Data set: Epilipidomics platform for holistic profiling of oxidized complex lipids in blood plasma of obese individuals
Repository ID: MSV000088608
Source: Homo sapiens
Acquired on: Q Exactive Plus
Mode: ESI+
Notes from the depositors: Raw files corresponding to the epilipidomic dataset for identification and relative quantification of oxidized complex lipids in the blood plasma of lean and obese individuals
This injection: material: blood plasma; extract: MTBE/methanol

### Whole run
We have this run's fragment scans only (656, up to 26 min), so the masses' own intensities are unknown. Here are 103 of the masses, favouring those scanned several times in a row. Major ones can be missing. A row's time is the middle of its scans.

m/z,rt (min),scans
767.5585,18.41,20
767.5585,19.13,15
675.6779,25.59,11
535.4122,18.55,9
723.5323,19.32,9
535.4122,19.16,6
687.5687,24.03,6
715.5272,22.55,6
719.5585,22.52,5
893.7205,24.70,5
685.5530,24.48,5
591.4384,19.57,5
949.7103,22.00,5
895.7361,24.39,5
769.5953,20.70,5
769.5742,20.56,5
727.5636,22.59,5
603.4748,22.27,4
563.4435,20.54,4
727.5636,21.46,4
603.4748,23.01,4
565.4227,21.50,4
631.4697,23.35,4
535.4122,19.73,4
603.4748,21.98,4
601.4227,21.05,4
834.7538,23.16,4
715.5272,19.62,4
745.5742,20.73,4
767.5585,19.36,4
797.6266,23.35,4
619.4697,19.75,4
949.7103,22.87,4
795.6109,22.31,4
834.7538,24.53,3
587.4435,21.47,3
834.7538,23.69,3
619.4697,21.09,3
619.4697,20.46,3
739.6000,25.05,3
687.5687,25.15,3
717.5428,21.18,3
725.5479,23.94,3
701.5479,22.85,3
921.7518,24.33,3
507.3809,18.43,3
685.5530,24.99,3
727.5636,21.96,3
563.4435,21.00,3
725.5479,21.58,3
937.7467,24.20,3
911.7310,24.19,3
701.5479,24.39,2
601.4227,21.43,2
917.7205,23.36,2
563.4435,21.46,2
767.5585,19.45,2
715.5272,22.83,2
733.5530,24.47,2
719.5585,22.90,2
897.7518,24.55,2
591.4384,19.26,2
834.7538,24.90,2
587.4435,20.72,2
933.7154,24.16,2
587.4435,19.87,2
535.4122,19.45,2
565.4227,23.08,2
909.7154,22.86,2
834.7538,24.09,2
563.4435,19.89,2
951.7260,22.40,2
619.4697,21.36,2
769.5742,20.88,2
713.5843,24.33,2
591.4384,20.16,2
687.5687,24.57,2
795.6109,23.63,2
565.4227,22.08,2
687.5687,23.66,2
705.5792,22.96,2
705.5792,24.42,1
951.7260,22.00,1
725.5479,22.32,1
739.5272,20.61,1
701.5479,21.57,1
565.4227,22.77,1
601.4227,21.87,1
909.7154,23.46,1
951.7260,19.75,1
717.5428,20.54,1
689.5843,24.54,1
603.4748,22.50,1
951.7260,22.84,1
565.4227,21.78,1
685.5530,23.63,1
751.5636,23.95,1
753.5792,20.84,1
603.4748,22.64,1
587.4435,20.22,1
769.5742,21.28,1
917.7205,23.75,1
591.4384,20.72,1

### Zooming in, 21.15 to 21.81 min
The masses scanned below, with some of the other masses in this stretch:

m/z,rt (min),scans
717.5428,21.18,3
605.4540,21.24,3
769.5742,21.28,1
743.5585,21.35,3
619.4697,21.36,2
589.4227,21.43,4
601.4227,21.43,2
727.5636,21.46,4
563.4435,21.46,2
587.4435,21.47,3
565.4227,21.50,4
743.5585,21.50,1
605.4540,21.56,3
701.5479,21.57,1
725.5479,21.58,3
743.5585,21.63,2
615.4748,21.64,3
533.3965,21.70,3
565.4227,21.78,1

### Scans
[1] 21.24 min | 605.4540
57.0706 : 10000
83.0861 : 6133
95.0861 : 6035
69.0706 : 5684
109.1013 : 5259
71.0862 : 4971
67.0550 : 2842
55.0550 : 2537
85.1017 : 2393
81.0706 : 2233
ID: Small ions: 109.1013 C8H13+, 95.0861 C7H11+, 83.0861 C6H11+, 71.0862 C5H11+, 69.0706 C5H9+.

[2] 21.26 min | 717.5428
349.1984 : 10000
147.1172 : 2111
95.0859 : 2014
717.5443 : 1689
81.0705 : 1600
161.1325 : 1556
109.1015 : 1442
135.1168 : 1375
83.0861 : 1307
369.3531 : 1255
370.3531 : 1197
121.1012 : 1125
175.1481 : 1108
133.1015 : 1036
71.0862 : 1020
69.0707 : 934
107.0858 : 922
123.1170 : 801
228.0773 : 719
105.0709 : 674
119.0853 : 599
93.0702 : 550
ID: Small ions: 147.1172 C11H15+, 109.1015 C8H13+, 95.0859 C7H11+, 83.0861 C6H11+, 81.0705 C6H9+.

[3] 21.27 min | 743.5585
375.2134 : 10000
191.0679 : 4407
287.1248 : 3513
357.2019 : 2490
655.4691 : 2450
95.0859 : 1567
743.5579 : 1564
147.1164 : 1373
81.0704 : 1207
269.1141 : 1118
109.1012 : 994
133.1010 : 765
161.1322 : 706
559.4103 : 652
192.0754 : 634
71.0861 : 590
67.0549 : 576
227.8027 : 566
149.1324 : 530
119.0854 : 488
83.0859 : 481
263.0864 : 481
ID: Fragments: 191.0679 C9H12NaO3+, 95.0859 C7H11+, 81.0704 C6H9+. Best ion formula, uncertain: C47H76NaO5+.

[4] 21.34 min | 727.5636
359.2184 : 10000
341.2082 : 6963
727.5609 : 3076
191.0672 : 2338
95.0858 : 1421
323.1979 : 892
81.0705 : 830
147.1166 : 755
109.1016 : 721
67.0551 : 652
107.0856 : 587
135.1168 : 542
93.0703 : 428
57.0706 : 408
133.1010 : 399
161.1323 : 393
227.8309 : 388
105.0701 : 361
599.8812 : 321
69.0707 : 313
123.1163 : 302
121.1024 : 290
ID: Peaks explained: 95.0858 C7H11+, 81.0705 C6H9+. Best ion formula, uncertain: C47H76NaO4+.

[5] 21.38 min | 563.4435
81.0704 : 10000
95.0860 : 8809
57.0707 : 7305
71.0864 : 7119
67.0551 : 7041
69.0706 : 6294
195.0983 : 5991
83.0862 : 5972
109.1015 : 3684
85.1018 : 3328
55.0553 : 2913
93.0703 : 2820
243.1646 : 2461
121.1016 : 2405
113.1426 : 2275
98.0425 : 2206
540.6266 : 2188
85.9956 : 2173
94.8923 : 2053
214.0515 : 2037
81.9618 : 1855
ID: C36H60NaO3+; most likely C36H60O3 as [M+Na]+. No structure assigned. (p = 0.73). Likely class: Steroids and steroid derivatives. A better scan would help confirm this.
Possible structures for C36H60O3 [M+Na]+ (probability): CC(=O)CCCCCCC(=O)OC1CCC2(C)C(=CCC3C2CCC2(C)C(C(C)CCCC(C)C)CCC32)C1 0.12 | CC(C)CCCC(C)C1CCC2C3CC=C4CC(OC(=O)CCCCCCCC=O)CCC4(C)C3CCC12C 0.11 | none of these 0.77

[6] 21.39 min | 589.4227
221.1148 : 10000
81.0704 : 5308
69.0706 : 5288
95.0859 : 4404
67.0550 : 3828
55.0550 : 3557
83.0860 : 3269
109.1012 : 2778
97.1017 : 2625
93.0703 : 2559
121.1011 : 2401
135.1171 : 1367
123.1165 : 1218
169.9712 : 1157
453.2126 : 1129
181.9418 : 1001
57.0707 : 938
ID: Best ion formula, uncertain: C32H62O7P+. A better scan would help confirm this. (p = 0.69)

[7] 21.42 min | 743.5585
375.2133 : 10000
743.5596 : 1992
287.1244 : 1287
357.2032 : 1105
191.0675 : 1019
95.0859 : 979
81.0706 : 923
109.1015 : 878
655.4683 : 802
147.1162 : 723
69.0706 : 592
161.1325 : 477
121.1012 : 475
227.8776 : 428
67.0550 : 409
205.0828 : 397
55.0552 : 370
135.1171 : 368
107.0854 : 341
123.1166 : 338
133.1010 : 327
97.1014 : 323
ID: Fragments: 161.1325 C12H17+, 121.1012 C9H13+, 109.1015 C8H13+, 95.0859 C7H11+, 81.0706 C6H9+, 69.0706 C5H9+. Best ion formula, uncertain: C47H76NaO5+.

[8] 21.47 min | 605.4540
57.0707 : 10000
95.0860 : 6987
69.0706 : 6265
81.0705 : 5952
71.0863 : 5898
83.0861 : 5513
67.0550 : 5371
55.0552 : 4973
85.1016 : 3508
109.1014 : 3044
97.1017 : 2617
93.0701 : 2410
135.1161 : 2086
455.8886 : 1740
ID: Small ions: 95.0860 C7H11+, 83.0861 C6H11+, 81.0705 C6H9+, 71.0863 C5H11+, 67.0550 C5H7+.

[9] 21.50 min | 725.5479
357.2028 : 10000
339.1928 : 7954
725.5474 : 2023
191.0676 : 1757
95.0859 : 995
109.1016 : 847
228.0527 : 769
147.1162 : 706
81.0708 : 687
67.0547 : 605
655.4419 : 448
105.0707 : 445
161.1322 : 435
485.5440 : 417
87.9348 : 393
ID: Small ions: 109.1016 C8H13+, 95.0859 C7H11+, 67.0547 C5H7+.

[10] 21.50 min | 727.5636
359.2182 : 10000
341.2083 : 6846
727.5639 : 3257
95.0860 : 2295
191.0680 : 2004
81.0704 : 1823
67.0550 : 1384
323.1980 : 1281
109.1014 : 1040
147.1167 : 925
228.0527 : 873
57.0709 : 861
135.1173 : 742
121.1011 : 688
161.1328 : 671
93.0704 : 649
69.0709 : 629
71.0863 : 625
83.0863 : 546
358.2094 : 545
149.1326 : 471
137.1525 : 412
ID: Fragments: 191.0680 C9H12NaO3+, 95.0860 C7H11+. Best ion formula, uncertain: C47H76NaO4+.

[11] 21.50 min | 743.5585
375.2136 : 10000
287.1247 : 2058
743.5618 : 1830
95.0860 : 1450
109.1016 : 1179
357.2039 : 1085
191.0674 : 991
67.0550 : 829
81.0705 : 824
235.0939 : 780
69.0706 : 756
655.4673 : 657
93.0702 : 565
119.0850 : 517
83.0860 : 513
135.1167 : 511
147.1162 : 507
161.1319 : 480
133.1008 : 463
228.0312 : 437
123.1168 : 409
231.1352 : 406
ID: Assigned ions: 109.1016 C8H13+, 95.0860 C7H11+. Best ion formula, uncertain: C47H76NaO5+.

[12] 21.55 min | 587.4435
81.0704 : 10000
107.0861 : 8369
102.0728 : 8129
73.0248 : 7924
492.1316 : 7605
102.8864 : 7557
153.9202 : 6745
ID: Best ion formula, uncertain: C33H64O6P+. A better scan would help confirm this.

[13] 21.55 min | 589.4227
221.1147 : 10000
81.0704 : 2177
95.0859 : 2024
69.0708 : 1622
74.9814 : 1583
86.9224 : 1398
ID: Small ions: 95.0859 C7H11+, 81.0704 C6H9+.

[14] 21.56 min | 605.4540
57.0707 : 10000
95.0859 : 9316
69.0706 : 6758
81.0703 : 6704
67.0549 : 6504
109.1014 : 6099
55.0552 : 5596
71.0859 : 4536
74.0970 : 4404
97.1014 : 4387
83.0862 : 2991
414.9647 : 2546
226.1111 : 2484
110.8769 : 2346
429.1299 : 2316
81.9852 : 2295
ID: Small ions: 109.1014 C8H13+, 95.0859 C7H11+, 81.0703 C6H9+, 71.0859 C5H11+, 67.0549 C5H7+.

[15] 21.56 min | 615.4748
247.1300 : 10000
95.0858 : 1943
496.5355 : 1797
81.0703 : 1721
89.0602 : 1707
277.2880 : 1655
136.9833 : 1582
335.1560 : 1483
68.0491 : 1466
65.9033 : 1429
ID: Small ions: 95.0858 C7H11+, 89.0602 C4H9O2+, 81.0703 C6H9+.

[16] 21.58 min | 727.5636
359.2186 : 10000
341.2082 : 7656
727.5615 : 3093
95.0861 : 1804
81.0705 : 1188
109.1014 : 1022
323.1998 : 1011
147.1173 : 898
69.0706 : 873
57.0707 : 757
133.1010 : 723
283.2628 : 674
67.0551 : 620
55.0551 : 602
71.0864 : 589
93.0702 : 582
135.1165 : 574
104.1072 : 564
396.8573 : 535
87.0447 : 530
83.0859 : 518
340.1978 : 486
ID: Assigned product ions: 109.1014 C8H13+, 95.0861 C7H11+, 81.0705 C6H9+. Best ion formula, uncertain: C47H76NaO4+.

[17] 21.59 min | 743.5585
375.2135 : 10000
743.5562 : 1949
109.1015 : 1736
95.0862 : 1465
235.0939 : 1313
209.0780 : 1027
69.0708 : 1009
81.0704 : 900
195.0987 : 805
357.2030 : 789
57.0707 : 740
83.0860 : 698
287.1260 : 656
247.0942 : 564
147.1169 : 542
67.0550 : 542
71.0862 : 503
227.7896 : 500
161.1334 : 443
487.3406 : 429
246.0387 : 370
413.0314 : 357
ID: Small ions: 109.1015 C8H13+, 95.0862 C7H11+, 83.0860 C6H11+, 81.0704 C6H9+, 71.0862 C5H11+.

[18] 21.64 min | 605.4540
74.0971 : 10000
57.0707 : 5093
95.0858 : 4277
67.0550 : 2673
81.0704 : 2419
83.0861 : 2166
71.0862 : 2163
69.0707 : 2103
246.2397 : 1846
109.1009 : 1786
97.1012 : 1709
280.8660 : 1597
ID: Small ions: 95.0858 C7H11+, 83.0861 C6H11+, 81.0704 C6H9+, 74.0971 C4H12N+, 71.0862 C5H11+.

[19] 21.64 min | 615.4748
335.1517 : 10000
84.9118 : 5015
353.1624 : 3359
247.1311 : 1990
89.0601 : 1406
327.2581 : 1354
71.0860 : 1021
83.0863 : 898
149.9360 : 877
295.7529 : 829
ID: Small ions: 89.0601 C4H9O2+, 83.0863 C6H11+, 71.0860 C5H11+.

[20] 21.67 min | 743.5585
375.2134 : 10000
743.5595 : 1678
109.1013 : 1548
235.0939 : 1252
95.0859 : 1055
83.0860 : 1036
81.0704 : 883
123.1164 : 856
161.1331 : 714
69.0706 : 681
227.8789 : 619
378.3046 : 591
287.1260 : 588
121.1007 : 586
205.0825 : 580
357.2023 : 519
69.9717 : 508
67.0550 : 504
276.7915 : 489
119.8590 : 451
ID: Small ions: 161.1331 C12H17+, 109.1013 C8H13+, 95.0859 C7H11+, 83.0860 C6H11+, 81.0704 C6H9+.

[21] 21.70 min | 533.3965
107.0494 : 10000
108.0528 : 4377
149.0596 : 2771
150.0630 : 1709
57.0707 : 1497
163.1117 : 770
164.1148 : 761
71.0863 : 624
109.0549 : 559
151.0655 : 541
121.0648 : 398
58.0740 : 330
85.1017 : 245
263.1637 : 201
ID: Small ions: 107.0494 C7H7O+, 71.0863 C5H11+.

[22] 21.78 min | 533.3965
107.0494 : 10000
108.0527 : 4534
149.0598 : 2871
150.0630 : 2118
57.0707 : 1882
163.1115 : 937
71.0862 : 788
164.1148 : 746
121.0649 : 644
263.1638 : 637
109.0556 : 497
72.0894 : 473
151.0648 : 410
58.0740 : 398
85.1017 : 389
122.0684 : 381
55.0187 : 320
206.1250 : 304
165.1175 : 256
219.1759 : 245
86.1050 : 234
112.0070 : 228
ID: Small ions: 121.0649 C8H9O+, 107.0494 C7H7O+, 71.0862 C5H11+.

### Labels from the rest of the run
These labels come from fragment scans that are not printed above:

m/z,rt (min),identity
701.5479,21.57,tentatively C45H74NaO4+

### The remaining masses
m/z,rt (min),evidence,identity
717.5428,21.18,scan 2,no label
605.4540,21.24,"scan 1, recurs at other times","no label (perhaps background, or a peak's tail)"
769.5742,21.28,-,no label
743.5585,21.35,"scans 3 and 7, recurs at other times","tentatively C47H76NaO5+ (perhaps background, or a peak's tail)"
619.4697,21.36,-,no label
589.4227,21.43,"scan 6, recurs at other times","tentatively C32H62O7P+ (perhaps background, or a peak's tail)"
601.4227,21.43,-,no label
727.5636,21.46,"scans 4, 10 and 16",tentatively C47H76NaO4+
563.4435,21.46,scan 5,probably C36H60O3 [M+Na]+
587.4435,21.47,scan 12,tentatively C33H64O6P+
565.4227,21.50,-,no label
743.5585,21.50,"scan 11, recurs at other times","tentatively C47H76NaO5+ (perhaps background, or a peak's tail)"
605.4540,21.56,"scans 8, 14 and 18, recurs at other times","no label (perhaps background, or a peak's tail)"
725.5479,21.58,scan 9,no label
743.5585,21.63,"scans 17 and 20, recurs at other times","no label (perhaps background, or a peak's tail)"
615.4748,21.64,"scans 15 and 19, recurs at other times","no label (perhaps background, or a peak's tail)"
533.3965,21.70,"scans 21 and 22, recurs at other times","no label (perhaps background, or a peak's tail)"
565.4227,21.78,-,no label